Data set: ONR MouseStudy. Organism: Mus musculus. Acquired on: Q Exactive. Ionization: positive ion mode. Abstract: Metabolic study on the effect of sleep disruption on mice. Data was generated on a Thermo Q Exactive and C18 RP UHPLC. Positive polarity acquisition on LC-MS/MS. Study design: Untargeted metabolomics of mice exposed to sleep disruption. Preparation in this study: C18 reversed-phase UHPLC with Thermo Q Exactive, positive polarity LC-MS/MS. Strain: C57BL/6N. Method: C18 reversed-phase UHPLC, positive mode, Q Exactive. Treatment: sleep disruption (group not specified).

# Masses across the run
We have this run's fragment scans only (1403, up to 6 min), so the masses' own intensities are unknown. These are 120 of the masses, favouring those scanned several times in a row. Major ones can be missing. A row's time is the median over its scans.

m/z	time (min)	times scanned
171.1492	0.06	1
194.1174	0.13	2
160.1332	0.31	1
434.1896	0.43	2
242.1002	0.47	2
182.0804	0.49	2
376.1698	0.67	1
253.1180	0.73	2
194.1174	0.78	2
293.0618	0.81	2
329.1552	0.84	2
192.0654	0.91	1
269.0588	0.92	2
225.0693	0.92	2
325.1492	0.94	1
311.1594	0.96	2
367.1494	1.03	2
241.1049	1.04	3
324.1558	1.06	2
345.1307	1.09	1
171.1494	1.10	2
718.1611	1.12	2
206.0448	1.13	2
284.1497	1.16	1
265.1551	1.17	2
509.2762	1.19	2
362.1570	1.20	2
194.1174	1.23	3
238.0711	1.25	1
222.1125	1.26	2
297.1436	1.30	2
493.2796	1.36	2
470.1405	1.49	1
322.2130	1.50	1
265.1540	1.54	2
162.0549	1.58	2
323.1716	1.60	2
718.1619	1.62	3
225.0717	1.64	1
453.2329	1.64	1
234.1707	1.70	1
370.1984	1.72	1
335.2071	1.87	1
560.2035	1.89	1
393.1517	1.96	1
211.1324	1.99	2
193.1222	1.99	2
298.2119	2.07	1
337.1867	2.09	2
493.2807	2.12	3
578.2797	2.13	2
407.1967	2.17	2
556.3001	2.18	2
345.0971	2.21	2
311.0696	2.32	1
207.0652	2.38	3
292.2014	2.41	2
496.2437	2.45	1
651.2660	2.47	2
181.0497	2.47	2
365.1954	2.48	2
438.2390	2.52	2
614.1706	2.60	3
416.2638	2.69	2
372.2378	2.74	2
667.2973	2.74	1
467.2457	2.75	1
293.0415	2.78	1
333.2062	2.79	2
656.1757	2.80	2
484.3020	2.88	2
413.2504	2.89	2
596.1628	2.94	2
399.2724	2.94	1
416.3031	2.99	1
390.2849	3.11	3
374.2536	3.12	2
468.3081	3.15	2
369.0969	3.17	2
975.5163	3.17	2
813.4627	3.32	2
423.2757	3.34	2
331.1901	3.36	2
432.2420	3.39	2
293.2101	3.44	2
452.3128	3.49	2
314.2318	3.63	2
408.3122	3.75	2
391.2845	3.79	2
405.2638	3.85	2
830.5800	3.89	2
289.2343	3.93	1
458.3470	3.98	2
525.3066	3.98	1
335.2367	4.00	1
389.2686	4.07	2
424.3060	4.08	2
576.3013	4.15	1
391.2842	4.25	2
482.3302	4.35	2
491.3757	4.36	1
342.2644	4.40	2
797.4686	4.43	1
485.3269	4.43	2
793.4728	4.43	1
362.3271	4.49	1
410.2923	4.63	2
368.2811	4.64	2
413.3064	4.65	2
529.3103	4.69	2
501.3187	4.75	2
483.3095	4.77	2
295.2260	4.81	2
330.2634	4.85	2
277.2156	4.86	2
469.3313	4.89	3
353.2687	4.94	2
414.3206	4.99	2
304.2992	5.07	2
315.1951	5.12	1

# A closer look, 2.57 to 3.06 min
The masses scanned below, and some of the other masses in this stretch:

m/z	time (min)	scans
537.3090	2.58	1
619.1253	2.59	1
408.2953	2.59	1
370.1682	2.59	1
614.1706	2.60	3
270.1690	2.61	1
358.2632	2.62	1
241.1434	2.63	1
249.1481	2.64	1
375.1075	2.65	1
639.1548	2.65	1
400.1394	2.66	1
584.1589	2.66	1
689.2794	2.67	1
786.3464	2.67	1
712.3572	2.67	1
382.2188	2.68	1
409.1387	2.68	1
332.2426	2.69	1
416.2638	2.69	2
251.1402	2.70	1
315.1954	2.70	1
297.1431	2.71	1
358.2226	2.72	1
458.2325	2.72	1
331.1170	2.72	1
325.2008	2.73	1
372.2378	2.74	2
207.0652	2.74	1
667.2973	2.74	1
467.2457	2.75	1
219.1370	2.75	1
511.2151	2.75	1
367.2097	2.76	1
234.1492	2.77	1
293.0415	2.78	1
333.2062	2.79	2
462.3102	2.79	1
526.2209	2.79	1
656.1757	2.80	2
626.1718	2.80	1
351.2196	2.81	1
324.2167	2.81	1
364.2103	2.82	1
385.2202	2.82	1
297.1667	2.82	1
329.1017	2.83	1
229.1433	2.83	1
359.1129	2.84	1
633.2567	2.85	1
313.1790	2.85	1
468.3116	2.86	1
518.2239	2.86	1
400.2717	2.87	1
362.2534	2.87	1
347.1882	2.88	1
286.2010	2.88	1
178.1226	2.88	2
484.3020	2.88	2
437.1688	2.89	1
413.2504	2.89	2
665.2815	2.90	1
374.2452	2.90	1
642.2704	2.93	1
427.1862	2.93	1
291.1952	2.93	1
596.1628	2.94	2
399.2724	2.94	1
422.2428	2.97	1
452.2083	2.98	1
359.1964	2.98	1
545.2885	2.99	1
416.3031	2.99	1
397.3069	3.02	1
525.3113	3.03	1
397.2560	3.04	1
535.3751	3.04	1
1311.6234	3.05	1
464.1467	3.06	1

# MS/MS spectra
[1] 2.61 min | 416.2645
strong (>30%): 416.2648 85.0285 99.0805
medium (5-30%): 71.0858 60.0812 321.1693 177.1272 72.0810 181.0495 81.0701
Tentatively the lipid CAR 14:2;O3 (C21H37NO7, [M+H]+). Estimated probability 0.59.
Annotated peaks:
  60.0812 C3H10N+
  71.0858 C5H11+
  72.0810 C4H10N+
  81.0701 C6H9+
  85.0285 C4H5O2+
  99.0805 C6H11O+
  177.1272 C12H17O+
  181.0495 C9H9O4+
  321.1693 C18H25O5+
  416.2648 C21H38NO7+ precursor

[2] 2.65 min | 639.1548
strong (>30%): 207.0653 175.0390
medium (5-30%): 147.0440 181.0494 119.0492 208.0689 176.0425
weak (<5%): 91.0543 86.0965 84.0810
Ion formula C28H31O17+; adduct and structure open. Estimated probability 0.99. Class: Organooxygen compounds.
Annotated peaks:
  91.0543 C7H7+
  119.0492 C8H7O+
  147.0440 C9H7O2+
  175.0390 C10H7O3+
  181.0494 C9H9O4+
  207.0653 C11H11O4+

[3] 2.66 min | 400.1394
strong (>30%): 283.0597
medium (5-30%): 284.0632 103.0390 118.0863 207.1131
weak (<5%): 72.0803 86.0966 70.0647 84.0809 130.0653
Tentative composition C21H22NO7+. A better scan would help confirm this. Estimated probability 0.80.
Annotated peaks:
  72.0803 C4H10N+
  103.0390 C4H7O3+
  118.0863 C5H12NO2+
  283.0597 C16H11O5+

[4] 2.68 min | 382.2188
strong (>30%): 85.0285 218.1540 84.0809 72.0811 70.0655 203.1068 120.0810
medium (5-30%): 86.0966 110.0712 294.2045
By mass alone: 120.0810 C8H10N+, 86.0966 C5H12N+, 85.0285 C4H5O2+, 84.0809 C5H10N+, 72.0811 C4H10N+, 70.0655 C4H8N+. Possible markers: 120.0810 (phenylalanine immonium), 86.0966 (leucine or isoleucine immonium), 84.0809 (lysine or pipecolate immonium).

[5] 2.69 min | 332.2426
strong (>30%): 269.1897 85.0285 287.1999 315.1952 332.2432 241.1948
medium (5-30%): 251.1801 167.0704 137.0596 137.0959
acylcarnitine; CAR 10:0;O; C17H33NO5; [M+H]+.
Annotated peaks:
  85.0285 C4H5O2+
  137.0596 C8H9O2+
  137.0959 C9H13O+
  167.0704 C9H11O3+
  332.2432 C17H34NO5+ precursor

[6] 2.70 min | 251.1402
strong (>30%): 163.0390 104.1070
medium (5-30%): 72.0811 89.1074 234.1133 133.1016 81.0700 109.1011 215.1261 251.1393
Candidate ion formulas, none certain: C13H19N2O3+, score 0.55. The first would be C13H18N2O3 as [M+H]+. Under C13H19N2O3+: assigned product ions: 234.1133 C13H16NO3+, 163.0390 C9H7O3+, 133.1016 C10H13+, 109.1011 C8H13+, 104.1070 C5H14NO+, 89.1074 C4H13N2+, 81.0700 C6H9+, 72.0811 C4H10N+. Precursor loses NH3 to 234.1133.

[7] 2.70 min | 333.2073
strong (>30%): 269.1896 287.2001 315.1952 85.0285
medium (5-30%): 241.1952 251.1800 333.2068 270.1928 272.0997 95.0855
Ion formula C20H29O4+; adduct and structure open. Estimated probability 1.00.
Annotated peaks:
  85.0285 C4H5O2+
  95.0855 C7H11+
  241.1952 C18H25+
  251.1800 C19H23+
  269.1896 C19H25O+
  287.2001 C19H27O2+
  315.1952 C20H27O3+
  333.2068 C20H29O4+ precursor

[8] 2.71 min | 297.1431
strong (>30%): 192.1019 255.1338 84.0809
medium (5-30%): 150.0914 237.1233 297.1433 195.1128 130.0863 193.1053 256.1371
C14H21N2O5+; most likely C14H20N2O5 as [M+H]+. No structure assigned. Estimated probability 0.91. Class: Carboxylic acids and derivatives.
Annotated peaks:
  84.0809 C5H10N+
  130.0863 C6H12NO2+
  150.0914 C9H12NO+
  192.1019 C11H14NO2+
  195.1128 C10H15N2O2+
  237.1233 C12H17N2O3+
  255.1338 C12H19N2O4+
  297.1433 C14H21N2O5+ precursor

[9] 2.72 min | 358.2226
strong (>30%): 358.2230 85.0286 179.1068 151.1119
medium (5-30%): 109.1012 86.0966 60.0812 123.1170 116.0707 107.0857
Fragments are those of a acylcarnitine. Mass fits CAR 11:2;O2, C18H31NO6, as [M+H]+.
Annotated peaks:
  60.0812 C3H10N+
  85.0286 C4H5O2+
  86.0966 C5H12N+
  107.0857 C8H11+
  109.1012 C8H13+
  116.0707 C5H10NO2+
  123.1170 C9H15+
  151.1119 C10H15O+
  179.1068 C11H15O2+
  358.2230 C18H32NO6+ precursor

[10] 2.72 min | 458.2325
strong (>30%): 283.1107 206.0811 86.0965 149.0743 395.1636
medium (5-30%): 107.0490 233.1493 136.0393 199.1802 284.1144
By mass alone: 86.0965 C5H12N+. Possible markers: 86.0965 (leucine or isoleucine immonium).

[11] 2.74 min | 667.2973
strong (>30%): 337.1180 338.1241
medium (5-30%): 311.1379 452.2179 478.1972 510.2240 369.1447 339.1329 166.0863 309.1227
C34H43N4O10+; most likely C34H42N4O10 as [M+H]+. No structure assigned. Estimated probability 0.93. Class: Tetrapyrroles and derivatives.
Annotated peaks:
  166.0863 C9H12NO2+
  309.1227 C18H17N2O3+
  311.1379 C18H19N2O3+
  337.1180 C19H17N2O4+
  339.1329 C19H19N2O4+
  369.1447 C20H21N2O5+
  452.2179 C25H30N3O5+
  478.1972 C26H28N3O6+
  510.2240 C27H32N3O7+
Possible structures for C34H42N4O10 [M+H]+ (probability):
  COC(=O)C1C(=O)c2c([nH]c(CC3NC(=O)C(C)=C3CCO)c2C)C1c1[nH]c(CC2NC(=O)C(C(O)CO)=C2C)c(C)c1CCC(=O)O (in silico) (0.16)
  something else (0.84)

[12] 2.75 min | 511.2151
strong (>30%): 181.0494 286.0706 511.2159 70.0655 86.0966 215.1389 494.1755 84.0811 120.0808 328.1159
By mass alone: 120.0808 C8H10N+, 86.0966 C5H12N+, 84.0811 C5H10N+, 70.0655 C4H8N+. Possible markers: 120.0808 (phenylalanine immonium), 84.0811 (lysine or pipecolate immonium), 70.0655 (proline immonium).

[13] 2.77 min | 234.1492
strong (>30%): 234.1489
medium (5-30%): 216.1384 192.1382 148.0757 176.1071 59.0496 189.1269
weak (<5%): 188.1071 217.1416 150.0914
Ion formula C14H20NO2+; adduct and structure open. Estimated probability 0.97.
Annotated peaks:
  59.0496 C3H7O+
  148.0757 C9H10NO+
  150.0914 C9H12NO+
  176.1071 C11H14NO+
  188.1071 C12H14NO+
  189.1269 C13H17O+
  192.1382 C12H18NO+
  216.1384 C14H18NO+
  234.1489 C14H20NO2+ precursor

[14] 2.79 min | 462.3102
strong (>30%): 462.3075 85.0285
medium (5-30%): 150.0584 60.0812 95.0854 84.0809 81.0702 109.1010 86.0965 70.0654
By mass alone: 109.1010 C8H13+, 95.0854 C7H11+, 86.0965 C5H12N+, 85.0285 C4H5O2+, 84.0809 C5H10N+, 81.0702 C6H9+, 70.0654 C4H8N+, 60.0812 C3H10N+. Possible markers: 86.0965 (leucine or isoleucine immonium), 85.0285 (the acylcarnitine marker), 84.0809 (lysine or pipecolate immonium).

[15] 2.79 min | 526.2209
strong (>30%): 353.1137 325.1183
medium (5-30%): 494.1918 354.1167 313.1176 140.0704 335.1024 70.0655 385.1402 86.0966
Tentative composition C27H32N3O8+. Estimated probability 0.53.
Annotated peaks:
  70.0655 C4H8N+
  86.0966 C5H12N+
  140.0704 C7H10NO2+
  313.1176 C17H17N2O4+
  325.1183 C18H17N2O4+
  335.1024 C19H15N2O4+
  353.1137 C19H17N2O5+
  385.1402 C20H21N2O6+
  494.1918 C26H28N3O7+

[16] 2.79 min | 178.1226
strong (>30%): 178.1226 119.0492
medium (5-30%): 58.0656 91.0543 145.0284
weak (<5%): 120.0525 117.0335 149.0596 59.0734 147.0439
Ion formula C11H16NO+; adduct and structure open. Estimated probability 1.00.
Annotated peaks:
  58.0656 C3H8N+
  91.0543 C7H7+
  119.0492 C8H7O+
  178.1226 C11H16NO+ precursor
Possible structures for C11H16NO [M]+ (probability):
  (3-formylphenyl)methyl-trimethylazanium, C[N+](C)(C)Cc1cccc(C=O)c1 (0.34)
  (2-formylphenyl)methyl-trimethylazanium, C[N+](C)(C)Cc1ccccc1C=O (0.27)
  trimethyl(phenacyl)azanium, C[N+](C)(C)CC(=O)c1ccccc1 (0.16)
  (4-formylphenyl)methyl-trimethylazanium, C[N+](C)(C)Cc1ccc(C=O)cc1 (0.04)
  something else (0.19)

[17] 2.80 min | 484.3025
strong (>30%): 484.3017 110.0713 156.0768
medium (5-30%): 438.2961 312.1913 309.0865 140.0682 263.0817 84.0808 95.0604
Tentative composition C24H42N3O7+. Estimated probability 0.54.
Annotated peaks:
  84.0808 C5H10N+
  95.0604 C5H7N2+
  110.0713 C5H8N3+
  156.0768 C6H10N3O2+
  263.0817 C16H11N2O2+
  312.1913 C15H26N3O4+
  438.2961 C23H40N3O5+
  484.3017 C24H42N3O7+ precursor

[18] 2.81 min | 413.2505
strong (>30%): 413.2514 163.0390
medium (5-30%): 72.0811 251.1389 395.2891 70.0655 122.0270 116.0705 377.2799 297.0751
By mass alone: 116.0705 C5H10NO2+, 72.0811 C4H10N+, 70.0655 C4H8N+. Possible markers: 70.0655 (proline immonium).

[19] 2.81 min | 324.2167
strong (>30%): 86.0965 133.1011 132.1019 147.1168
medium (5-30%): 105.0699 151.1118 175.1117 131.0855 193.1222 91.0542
JA-L-Ile, CCC=CCC1C(=O)CCC1CC(=O)NC(C(=O)O)C(C)CC or a close isomer (C18H29NO4, [M+H]+). Estimated probability 0.92. Class: Carboxylic acids and derivatives.
Annotated peaks:
  86.0965 C5H12N+
  91.0542 C7H7+
  105.0699 C8H9+
  131.0855 C10H11+
  132.1019 C6H14NO2+
  133.1011 C10H13+
  147.1168 C11H15+
  151.1118 C10H15O+
  175.1117 C12H15O+
  193.1222 C12H17O2+

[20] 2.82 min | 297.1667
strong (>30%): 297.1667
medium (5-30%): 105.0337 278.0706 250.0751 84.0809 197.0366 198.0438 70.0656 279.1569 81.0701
Precursor loses H2O to 279.1569. By mass alone: 84.0809 C5H10N+, 81.0701 C6H9+, 70.0656 C4H8N+. Possible markers: 84.0809 (lysine or pipecolate immonium), 70.0656 (proline immonium).

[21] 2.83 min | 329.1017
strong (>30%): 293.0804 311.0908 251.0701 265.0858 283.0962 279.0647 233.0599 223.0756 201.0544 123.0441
C18H17O6+; most likely C18H16O6 as [M+H]+. No structure assigned. Estimated probability 0.96.
Annotated peaks:
  123.0441 C7H7O2+
  201.0544 C12H9O3+
  223.0756 C15H11O2+
  233.0599 C16H9O2+
  251.0701 C16H11O3+
  265.0858 C17H13O3+
  279.0647 C17H11O4+
  283.0962 C17H15O4+
  293.0804 C18H13O4+
  311.0908 C18H15O5+
Possible structures for C18H16O6 [M+H]+ (probability):
  COc1cc(C=C2CC(c3ccc(O)c(O)c3)OC2=O)ccc1O (0.18)
  COc1c(O)ccc(C=CC(=O)O)c1C=Cc1ccc(O)c(O)c1 (0.04)
  something else (0.78)

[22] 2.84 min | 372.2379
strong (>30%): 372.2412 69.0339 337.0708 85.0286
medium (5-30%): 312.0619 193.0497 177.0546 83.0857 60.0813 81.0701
[M+H]+ of CAR 12:2;O2, C19H33NO6 (rule-based lipid annotation).
Annotated peaks:
  60.0813 C3H10N+
  69.0339 C4H5O+
  81.0701 C6H9+
  83.0857 C6H11+
  85.0286 C4H5O2+
  177.0546 C10H9O3+
  193.0497 C10H9O4+
  372.2412 C19H34NO6+ precursor

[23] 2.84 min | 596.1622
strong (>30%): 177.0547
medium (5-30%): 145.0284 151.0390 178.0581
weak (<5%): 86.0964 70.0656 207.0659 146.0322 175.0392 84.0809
Ion formula C26H30NO15+; adduct and structure open. Estimated probability 0.96.
Annotated peaks:
  145.0284 C9H5O2+
  151.0390 C8H7O3+
  177.0547 C10H9O3+

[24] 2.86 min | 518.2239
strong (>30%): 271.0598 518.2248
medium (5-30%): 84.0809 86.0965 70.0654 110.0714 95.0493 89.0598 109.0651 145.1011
By mass alone: 145.1011 C11H13+, 109.0651 C7H9O+, 89.0598 C4H9O2+, 86.0965 C5H12N+, 84.0809 C5H10N+, 70.0654 C4H8N+. Possible markers: 86.0965 (leucine or isoleucine immonium), 84.0809 (lysine or pipecolate immonium).

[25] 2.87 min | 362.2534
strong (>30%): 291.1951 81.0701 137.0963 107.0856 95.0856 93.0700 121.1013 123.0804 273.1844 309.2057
Ion formula C18H36NO6+; adduct and structure open. Estimated probability 1.00.
Annotated peaks:
  81.0701 C6H9+
  93.0700 C7H9+
  95.0856 C7H11+
  107.0856 C8H11+
  121.1013 C9H13+
  123.0804 C8H11O+
  137.0963 C9H13O+
  273.1844 C18H25O2+
  291.1951 C18H27O3+
  309.2057 C18H29O4+

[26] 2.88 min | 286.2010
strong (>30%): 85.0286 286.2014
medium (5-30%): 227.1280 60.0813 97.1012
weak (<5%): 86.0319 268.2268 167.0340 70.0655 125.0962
Lipid: CAR 8:1 (C15H27NO4, [M+H]+).
Annotated peaks:
  60.0813 C3H10N+
  85.0286 C4H5O2+
  97.1012 C7H13+
  227.1280 C12H19O4+
  286.2014 C15H28NO4+ precursor

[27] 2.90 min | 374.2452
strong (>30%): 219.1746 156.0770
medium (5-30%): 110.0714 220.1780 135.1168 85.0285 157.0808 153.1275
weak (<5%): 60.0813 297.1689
C21H32N3O3+; most likely C21H31N3O3 as [M+H]+. No structure assigned. Estimated probability 0.84. Class: Carboxylic acids and derivatives. A better scan would help confirm this.
Annotated peaks:
  60.0813 C3H10N+
  85.0285 C4H5O2+
  110.0714 C5H8N3+
  135.1168 C10H15+
  153.1275 C10H17O+
  156.0770 C6H10N3O2+
  219.1746 C15H23O+
Possible structures for C21H31N3O3 [M+H]+ (probability):
  CC(C)(C)c1cc(CNC(Cc2cnc[nH]2)C(=O)O)cc(C(C)(C)C)c1O (in silico) (0.16)
  something else (0.84)

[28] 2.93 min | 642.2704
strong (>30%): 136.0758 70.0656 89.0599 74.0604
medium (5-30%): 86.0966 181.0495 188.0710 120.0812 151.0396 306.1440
Candidate ion formulas, none certain: C25H44N3O16+, score 0.16. By mass alone: 120.0812 C8H10N+, 89.0599 C4H9O2+, 86.0966 C5H12N+, 74.0604 C3H8NO+, 70.0656 C4H8N+. Possible markers: 120.0812 (phenylalanine immonium), 89.0599 (polyethylene glycol unit), 86.0966 (leucine or isoleucine immonium).

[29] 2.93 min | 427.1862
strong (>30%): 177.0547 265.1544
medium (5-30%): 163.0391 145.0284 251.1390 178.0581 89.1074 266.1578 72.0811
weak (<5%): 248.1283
C23H27N2O6+; most likely C23H26N2O6 as [M+H]+. No structure assigned. Estimated probability 1.00. Class: Phenols.
Annotated peaks:
  72.0811 C4H10N+
  89.1074 C4H13N2+
  145.0284 C9H5O2+
  163.0391 C9H7O3+
  177.0547 C10H9O3+
  248.1283 C14H18NO3+
  251.1390 C13H19N2O3+
  265.1544 C14H21N2O3+
Possible structures for C23H26N2O6 [M+H]+ (probability):
  COc1cc(C=CC(=O)NCCCCNC(=O)C=Cc2ccc(O)c(O)c2)ccc1O (in silico) (0.20)
  something else (0.80)

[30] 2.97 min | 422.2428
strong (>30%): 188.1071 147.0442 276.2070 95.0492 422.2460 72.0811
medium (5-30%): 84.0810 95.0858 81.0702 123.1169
C25H32N3O3+; most likely C25H31N3O3 as [M+H]+. No structure assigned. Estimated probability 0.95.
Annotated peaks:
  72.0811 C4H10N+
  81.0702 C6H9+
  84.0810 C5H10N+
  95.0492 C6H7O+
  95.0858 C7H11+
  123.1169 C9H15+
  147.0442 C9H7O2+
  188.1071 C12H14NO+
  276.2070 C16H26N3O+
  422.2460 C25H32N3O3+ precursor

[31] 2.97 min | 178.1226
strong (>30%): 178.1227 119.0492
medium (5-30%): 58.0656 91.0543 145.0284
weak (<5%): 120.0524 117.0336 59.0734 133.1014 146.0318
Ion formula C11H16NO+; adduct and structure open. Estimated probability 1.00. Class: Benzene and substituted derivatives.
Annotated peaks:
  58.0656 C3H8N+
  91.0543 C7H7+
  119.0492 C8H7O+
  178.1227 C11H16NO+ precursor
Possible structures for C11H16NO [M]+ (probability):
  (3-formylphenyl)methyl-trimethylazanium, C[N+](C)(C)Cc1cccc(C=O)c1 (0.34)
  (2-formylphenyl)methyl-trimethylazanium, C[N+](C)(C)Cc1ccccc1C=O (0.27)
  trimethyl(phenacyl)azanium, C[N+](C)(C)CC(=O)c1ccccc1 (0.16)
  (4-formylphenyl)methyl-trimethylazanium, C[N+](C)(C)Cc1ccc(C=O)cc1 (0.04)
  something else (0.19)

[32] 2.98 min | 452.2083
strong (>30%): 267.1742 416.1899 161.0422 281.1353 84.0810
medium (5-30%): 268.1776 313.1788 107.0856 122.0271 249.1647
By mass alone: 107.0856 C8H11+, 84.0810 C5H10N+. Possible markers: 84.0810 (lysine or pipecolate immonium).

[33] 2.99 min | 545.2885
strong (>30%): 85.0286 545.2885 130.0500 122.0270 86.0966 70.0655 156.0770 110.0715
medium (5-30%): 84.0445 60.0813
By mass alone: 130.0500 C5H8NO3+, 86.0966 C5H12N+, 85.0286 C4H5O2+, 84.0445 C4H6NO+, 70.0655 C4H8N+, 60.0813 C3H10N+. Possible markers: 86.0966 (leucine or isoleucine immonium), 85.0286 (the acylcarnitine marker), 84.0445 (glutamate or glutamine fragment).

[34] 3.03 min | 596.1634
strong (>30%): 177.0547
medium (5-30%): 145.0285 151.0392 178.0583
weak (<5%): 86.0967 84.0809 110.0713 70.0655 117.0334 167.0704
Ion formula C26H30NO15+; adduct and structure open. Estimated probability 0.96.
Annotated peaks:
  145.0285 C9H5O2+
  151.0392 C8H7O3+
  177.0547 C10H9O3+

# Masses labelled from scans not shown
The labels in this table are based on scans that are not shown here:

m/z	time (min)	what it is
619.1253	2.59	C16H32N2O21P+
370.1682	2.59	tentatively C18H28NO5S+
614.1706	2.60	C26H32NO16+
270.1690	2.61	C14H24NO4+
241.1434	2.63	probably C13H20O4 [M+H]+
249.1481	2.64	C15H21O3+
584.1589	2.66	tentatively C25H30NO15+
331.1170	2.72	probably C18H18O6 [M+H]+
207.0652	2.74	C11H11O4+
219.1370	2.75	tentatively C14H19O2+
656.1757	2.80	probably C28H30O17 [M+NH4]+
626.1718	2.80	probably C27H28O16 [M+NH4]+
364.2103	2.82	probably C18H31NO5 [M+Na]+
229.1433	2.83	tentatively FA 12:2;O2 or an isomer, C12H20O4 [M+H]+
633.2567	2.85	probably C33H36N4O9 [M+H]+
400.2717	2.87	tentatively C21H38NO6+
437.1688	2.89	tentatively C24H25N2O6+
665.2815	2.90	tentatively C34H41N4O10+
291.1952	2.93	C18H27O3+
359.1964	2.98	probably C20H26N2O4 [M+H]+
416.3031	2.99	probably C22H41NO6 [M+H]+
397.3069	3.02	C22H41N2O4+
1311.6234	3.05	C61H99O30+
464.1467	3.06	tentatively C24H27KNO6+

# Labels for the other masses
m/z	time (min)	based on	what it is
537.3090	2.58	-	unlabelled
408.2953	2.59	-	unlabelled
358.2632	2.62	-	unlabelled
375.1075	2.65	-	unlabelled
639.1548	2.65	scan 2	C28H31O17+
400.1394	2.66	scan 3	tentatively C21H22NO7+
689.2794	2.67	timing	probably [M+Na]+ of the molecule that gives 667.2973 (C34H42N4O10)
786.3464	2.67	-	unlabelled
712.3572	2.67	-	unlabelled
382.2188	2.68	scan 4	unlabelled
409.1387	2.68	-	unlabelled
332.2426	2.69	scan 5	CAR 10:0;O, C17H33NO5 [M+H]+
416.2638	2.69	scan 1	tentatively CAR 14:2;O3, C21H37NO7 [M+H]+
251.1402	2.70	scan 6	unlabelled
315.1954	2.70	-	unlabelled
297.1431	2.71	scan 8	probably C14H20N2O5 [M+H]+
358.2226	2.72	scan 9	CAR 11:2;O2, C18H31NO6 [M+H]+
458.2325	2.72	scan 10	unlabelled
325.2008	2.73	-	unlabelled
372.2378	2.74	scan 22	CAR 12:2;O2, C19H33NO6 [M+H]+
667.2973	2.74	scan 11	probably C34H42N4O10 [M+H]+
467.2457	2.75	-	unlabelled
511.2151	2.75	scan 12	unlabelled
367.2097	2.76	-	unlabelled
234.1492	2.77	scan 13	C14H20NO2+
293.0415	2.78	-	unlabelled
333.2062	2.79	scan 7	C20H29O4+
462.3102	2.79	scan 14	unlabelled
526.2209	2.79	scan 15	tentatively C27H32N3O8+
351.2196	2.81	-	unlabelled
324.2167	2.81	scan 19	JA-L-Ile or an isomer, C18H29NO4 [M+H]+
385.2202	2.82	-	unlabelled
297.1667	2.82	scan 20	unlabelled
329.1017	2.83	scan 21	probably C18H16O6 [M+H]+
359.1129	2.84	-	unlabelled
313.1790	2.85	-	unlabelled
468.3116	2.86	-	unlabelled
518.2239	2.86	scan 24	unlabelled
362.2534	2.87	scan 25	C18H36NO6+
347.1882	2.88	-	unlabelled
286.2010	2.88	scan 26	CAR 8:1, C15H27NO4 [M+H]+
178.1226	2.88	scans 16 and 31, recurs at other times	C11H16NO+ (perhaps background, or a peak's tail)
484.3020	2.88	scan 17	tentatively C24H42N3O7+
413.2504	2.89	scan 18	unlabelled
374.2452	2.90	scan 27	probably C21H31N3O3 [M+H]+
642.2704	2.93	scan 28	unlabelled
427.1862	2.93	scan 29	probably C23H26N2O6 [M+H]+
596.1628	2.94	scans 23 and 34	C26H30NO15+
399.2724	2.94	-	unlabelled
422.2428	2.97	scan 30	probably C25H31N3O3 [M+H]+
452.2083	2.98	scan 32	unlabelled
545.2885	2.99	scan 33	unlabelled
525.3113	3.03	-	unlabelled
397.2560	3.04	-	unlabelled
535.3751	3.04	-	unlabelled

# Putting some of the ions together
- At 2.74 min, 2 masses probably come from one molecule, C34H42N4O10: 667.2973 [M+H]+ and 689.2794 [M+Na]+.